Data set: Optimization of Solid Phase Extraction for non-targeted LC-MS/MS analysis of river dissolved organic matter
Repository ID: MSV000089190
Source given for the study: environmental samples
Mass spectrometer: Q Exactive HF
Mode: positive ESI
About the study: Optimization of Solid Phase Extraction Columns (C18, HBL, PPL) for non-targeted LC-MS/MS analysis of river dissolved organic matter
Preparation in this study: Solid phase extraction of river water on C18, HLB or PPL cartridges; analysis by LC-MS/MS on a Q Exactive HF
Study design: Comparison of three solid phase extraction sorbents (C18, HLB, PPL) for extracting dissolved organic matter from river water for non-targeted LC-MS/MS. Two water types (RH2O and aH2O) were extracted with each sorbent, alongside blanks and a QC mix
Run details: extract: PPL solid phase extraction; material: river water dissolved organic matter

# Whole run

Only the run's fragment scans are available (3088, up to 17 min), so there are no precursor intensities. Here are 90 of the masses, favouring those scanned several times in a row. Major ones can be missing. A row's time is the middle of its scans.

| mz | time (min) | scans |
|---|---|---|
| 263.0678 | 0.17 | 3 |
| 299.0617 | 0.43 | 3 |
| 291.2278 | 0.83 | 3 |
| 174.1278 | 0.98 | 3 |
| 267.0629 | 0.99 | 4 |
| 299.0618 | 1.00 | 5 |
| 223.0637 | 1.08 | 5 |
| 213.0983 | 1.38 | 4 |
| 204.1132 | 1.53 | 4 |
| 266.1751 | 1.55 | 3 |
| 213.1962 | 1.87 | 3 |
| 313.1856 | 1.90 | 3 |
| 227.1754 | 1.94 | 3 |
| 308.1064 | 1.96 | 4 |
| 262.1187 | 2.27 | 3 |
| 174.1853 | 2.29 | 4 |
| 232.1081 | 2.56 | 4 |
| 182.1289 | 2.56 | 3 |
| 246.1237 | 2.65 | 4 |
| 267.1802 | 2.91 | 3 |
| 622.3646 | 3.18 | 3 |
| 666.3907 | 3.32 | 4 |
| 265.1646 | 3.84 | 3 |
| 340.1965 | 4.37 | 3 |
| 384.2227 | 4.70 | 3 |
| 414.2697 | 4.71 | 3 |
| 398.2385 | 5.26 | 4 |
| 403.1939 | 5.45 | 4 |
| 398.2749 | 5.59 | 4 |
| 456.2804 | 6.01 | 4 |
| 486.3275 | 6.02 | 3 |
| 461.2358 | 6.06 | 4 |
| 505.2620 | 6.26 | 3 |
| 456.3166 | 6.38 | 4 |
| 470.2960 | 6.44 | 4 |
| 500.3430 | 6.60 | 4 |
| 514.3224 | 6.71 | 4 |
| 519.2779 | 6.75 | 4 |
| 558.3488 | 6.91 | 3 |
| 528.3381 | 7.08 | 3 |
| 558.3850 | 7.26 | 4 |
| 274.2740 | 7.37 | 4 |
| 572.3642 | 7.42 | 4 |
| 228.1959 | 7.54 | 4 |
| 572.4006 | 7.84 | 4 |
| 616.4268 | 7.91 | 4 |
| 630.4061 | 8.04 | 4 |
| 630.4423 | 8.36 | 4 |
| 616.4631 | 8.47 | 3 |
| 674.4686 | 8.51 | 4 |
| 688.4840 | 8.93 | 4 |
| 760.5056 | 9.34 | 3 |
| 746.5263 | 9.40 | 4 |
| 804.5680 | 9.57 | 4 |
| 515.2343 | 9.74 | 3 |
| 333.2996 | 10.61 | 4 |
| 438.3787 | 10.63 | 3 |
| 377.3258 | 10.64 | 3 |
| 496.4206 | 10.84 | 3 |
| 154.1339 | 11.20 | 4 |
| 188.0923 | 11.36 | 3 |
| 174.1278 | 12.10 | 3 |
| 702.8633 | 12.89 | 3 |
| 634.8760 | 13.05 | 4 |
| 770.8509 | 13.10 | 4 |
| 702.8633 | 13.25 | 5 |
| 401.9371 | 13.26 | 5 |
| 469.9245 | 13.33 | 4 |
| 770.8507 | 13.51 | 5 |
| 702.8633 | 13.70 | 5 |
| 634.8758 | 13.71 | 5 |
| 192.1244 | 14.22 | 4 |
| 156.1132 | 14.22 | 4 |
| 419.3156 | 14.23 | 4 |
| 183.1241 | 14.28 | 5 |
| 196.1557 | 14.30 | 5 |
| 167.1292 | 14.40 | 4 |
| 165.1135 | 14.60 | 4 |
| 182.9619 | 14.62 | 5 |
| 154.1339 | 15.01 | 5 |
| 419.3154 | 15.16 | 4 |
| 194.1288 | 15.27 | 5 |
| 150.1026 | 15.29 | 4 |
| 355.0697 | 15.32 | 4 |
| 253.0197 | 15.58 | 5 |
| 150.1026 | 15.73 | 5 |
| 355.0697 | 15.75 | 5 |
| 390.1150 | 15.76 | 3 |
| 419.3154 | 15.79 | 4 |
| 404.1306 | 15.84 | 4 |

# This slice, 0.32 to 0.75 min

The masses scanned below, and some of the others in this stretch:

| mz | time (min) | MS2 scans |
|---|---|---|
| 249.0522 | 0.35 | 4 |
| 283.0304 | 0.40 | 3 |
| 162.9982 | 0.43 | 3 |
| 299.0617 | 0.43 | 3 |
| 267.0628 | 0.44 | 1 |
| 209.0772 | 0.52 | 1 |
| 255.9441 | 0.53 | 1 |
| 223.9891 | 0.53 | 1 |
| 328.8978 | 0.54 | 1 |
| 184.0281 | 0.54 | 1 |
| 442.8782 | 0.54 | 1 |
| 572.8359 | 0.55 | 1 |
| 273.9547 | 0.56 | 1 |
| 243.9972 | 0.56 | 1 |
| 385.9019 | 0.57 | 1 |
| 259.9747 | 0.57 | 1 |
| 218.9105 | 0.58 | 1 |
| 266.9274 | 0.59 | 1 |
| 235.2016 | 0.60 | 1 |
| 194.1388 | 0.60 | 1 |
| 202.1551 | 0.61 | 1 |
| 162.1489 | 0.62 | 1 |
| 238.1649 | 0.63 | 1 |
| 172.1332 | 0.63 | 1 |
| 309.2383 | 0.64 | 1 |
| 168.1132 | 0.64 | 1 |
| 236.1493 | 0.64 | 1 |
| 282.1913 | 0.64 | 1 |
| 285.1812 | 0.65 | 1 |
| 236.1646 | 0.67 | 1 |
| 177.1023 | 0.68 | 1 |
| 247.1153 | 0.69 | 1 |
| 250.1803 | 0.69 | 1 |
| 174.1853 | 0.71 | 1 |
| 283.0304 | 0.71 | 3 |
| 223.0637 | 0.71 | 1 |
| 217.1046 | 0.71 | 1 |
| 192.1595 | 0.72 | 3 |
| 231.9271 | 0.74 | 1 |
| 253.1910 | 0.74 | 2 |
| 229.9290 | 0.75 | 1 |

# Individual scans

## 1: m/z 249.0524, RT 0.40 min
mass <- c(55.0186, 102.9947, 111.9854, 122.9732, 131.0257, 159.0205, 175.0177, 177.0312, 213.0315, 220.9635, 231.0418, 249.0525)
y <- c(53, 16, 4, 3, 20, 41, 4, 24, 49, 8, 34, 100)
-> Precursor loses H2O to 231.0418, 2 H2O to 213.0315, C6H10O4 to 102.9947. Fragments: 231.0418 C9H12O5P+, 213.0315 C9H10O4P+, 159.0205 C6H8O3P+, 55.0186 C3H3O+. Best ion formula, uncertain: C9H14O6P+.

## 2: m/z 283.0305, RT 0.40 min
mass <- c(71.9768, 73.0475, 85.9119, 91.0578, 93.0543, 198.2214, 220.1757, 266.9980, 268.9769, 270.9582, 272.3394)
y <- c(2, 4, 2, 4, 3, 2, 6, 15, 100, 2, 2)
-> Reads as inorganic or metal-containing ion.

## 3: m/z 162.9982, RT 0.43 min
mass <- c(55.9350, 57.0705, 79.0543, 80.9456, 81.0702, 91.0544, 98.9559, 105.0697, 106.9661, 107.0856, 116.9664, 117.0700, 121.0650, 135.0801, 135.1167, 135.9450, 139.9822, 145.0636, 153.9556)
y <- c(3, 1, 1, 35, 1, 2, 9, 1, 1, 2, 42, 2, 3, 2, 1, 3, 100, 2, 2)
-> Reads as inorganic or metal-containing ion.

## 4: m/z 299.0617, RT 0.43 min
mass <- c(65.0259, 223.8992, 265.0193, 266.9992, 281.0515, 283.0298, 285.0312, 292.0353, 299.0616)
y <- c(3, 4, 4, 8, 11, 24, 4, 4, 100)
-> Reads as metal adduct ion.

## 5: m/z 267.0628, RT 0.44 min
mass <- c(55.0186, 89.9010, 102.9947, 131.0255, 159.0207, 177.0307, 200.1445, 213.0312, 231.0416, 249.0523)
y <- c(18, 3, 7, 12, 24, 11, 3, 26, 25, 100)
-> Precursor loses H2O to 249.0523, 2 H2O to 231.0416, 3 H2O to 213.0312. Peaks explained: 249.0523 C9H14O6P+, 231.0416 C9H12O5P+, 213.0312 C9H10O4P+, 177.0307 C6H10O4P+, 159.0207 C6H8O3P+, 55.0186 C3H3O+. [M+H]+ of C9H15O7P; best candidate, uncertain: 3-[bis(2-carboxyethyl)phosphoryl]propanoic acid, O=C(O)CCP(=O)(CCC(=O)O)CCC(=O)O. Likely class: Carboxylic acids and derivatives.
Chance of each structure for C9H15O7P [M+H]+: 3-[bis(2-carboxyethyl)phosphoryl]propanoic acid, O=C(O)CCP(=O)(CCC(=O)O)CCC(=O)O 55%; other 45%

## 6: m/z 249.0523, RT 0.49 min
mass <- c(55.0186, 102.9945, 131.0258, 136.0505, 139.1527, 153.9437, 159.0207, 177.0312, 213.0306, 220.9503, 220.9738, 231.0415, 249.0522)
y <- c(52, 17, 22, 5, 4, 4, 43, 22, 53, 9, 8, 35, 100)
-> Precursor loses H2O to 231.0415, 2 H2O to 213.0306, C6H10O4 to 102.9945. Best ion formula, uncertain: C9H14O6P+.

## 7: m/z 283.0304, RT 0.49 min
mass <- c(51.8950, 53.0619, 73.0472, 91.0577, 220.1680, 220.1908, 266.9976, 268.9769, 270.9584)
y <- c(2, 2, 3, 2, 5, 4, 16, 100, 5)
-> Reads as inorganic or metal-containing ion.

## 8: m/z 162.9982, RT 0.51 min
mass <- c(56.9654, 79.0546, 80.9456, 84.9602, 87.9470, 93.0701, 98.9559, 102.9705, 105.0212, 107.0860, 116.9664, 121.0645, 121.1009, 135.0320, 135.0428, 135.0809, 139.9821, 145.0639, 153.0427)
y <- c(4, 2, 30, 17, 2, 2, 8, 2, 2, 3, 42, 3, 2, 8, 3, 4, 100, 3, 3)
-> Reads as inorganic or metal-containing ion.

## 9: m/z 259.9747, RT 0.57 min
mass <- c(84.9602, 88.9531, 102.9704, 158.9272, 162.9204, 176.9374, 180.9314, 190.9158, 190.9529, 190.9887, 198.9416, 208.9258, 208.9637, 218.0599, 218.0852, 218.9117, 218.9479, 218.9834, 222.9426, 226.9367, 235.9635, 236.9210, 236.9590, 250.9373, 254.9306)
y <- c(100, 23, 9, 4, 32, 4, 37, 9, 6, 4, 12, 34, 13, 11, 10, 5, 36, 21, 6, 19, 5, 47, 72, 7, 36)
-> Reads as inorganic or metal-containing ion.

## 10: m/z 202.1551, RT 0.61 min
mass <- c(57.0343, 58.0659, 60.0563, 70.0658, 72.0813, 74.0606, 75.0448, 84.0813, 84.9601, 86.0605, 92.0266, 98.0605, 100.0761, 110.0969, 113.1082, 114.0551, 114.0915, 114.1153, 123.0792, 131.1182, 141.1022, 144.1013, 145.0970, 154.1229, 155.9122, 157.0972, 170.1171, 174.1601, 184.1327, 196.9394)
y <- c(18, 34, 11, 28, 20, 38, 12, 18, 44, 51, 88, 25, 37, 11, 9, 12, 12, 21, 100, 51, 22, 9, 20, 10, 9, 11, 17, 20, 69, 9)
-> Precursor loses CO to 174.1601, C2H7N to 157.0972. Best ion formula, uncertain: C9H20N3O2+.

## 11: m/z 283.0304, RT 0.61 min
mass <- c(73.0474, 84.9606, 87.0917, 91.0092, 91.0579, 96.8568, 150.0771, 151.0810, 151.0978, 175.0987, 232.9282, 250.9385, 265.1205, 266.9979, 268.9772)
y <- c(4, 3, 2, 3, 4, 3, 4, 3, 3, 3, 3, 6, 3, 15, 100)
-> Reads as inorganic or metal-containing ion.

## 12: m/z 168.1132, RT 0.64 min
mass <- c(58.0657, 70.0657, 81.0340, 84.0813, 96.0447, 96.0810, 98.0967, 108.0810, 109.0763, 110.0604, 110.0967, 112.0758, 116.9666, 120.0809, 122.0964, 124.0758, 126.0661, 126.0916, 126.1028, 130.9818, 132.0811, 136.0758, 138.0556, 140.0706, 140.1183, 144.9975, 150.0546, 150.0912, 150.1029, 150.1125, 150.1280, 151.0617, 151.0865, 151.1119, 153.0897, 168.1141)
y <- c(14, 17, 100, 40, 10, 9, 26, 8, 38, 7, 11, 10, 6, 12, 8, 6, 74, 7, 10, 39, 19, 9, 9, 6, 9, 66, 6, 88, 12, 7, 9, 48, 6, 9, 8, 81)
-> Precursor loses H2O to 150.1029, C3H6 to 126.0661. Likely formula C8H13N3O ([M+H]+, ion C8H14N3O+).
Chance of each structure for C8H13N3O [M+H]+: CC(=O)N(C)CCc1c[nH]cn1 (in silico) 18%; other 82%

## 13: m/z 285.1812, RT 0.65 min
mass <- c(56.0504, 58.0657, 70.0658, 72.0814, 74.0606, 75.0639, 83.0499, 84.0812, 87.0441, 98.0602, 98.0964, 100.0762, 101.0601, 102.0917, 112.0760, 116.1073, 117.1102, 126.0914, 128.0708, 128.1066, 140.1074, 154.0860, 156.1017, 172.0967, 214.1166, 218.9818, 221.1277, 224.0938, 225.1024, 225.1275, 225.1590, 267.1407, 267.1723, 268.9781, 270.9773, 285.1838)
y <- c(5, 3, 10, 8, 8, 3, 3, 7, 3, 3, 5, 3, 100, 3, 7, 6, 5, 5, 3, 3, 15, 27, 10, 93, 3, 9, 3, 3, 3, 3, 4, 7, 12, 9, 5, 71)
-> Small ions: 172.0967 C8H14NO3+, 156.1017 C8H14NO2+, 154.0860 C8H12NO2+, 140.1074 C8H14NO+, 101.0601 C5H9O2+. Tentative formulas, best first: C14H25N2O4+, score 0.88. If right, neutral C14H24N2O4, [M+H]+. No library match.

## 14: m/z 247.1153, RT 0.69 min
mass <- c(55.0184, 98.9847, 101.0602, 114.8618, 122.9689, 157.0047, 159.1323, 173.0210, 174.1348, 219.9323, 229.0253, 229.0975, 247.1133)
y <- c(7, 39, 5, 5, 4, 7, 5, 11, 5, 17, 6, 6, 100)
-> Small ions: 55.0184 C3H3O+. Formula: undetermined. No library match.

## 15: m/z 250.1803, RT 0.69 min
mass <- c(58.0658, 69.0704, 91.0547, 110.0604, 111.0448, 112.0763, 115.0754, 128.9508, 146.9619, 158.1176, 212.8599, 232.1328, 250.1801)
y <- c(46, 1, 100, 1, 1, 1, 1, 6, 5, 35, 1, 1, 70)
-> Likely formula C15H24NO2 ([M]+, ion C15H24NO2+).
Chance of each structure for C15H24NO2 [M]+: C[N+](C)(CCCCCC(=O)O)Cc1ccccc1 (in silico) 23%; other 77%

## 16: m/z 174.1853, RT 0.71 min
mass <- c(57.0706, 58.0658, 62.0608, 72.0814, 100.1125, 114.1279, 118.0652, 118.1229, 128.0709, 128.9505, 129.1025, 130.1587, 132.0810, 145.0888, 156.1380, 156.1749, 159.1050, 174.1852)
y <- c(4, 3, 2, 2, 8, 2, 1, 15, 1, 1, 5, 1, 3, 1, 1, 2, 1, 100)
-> Precursor loses H2O to 156.1749, C4H8 to 118.1229. [M+H]+ of C10H23NO, probably 2-(dibutylamino)ethanol, CCCCN(CCO)CCCC.
Chance of each structure for C10H23NO [M+H]+: 2-(dibutylamino)ethanol, CCCCN(CCO)CCCC 80%; other 20%

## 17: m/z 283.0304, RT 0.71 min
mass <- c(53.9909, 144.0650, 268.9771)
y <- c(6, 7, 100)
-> Reads as inorganic or metal-containing ion. A better scan would help confirm this.

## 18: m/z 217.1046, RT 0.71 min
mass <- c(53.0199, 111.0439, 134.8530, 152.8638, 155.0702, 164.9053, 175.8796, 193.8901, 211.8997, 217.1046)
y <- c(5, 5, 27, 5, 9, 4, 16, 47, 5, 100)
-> Formula: undetermined. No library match.

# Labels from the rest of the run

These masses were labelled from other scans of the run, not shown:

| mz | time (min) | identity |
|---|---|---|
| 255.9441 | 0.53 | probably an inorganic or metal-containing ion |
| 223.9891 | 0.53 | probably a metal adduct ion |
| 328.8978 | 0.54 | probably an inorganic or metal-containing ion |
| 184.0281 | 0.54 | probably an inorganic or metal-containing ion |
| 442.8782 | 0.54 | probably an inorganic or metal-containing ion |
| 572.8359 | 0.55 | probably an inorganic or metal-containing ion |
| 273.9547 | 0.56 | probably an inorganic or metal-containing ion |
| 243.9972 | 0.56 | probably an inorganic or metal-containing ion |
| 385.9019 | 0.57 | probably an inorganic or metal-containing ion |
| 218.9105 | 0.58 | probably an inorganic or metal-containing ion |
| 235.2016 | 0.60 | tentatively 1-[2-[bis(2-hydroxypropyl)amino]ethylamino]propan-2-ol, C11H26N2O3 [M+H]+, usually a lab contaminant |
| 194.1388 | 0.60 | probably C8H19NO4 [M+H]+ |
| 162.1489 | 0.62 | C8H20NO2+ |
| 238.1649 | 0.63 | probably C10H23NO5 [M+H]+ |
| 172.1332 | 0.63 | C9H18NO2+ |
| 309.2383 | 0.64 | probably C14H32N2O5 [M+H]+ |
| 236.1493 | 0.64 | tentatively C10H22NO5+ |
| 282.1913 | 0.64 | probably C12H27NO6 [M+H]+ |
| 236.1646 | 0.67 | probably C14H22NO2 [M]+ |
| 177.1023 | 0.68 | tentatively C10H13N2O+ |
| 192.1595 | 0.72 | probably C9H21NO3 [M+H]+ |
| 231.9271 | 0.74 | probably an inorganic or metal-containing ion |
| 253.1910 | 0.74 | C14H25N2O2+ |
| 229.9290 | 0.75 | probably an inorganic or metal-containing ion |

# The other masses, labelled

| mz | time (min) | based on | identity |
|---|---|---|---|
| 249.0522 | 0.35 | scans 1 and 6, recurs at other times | tentatively C9H14O6P+ (perhaps background, or a peak's tail) |
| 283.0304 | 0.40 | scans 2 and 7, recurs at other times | probably an inorganic or metal-containing ion (perhaps background, or a peak's tail) |
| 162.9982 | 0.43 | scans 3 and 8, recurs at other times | probably an inorganic or metal-containing ion (perhaps background, or a peak's tail) |
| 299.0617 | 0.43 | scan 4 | probably a metal adduct ion |
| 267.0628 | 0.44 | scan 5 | tentatively 3-[bis(2-carboxyethyl)phosphoryl]propanoic acid, C9H15O7P [M+H]+ |
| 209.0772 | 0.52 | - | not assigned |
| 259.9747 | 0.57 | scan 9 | probably an inorganic or metal-containing ion |
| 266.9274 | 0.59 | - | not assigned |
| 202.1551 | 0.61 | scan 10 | tentatively C9H20N3O2+ |
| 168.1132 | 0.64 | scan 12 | probably C8H13N3O [M+H]+ |
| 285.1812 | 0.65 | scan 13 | not assigned |
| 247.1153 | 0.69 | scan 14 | not assigned |
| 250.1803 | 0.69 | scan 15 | probably C15H24NO2 [M]+ |
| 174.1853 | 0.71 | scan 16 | likely 2-(dibutylamino)ethanol, C10H23NO [M+H]+, usually a lab contaminant |
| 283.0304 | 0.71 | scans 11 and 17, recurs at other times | probably an inorganic or metal-containing ion (perhaps background, or a peak's tail) |
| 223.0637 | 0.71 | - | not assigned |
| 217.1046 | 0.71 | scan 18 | not assigned |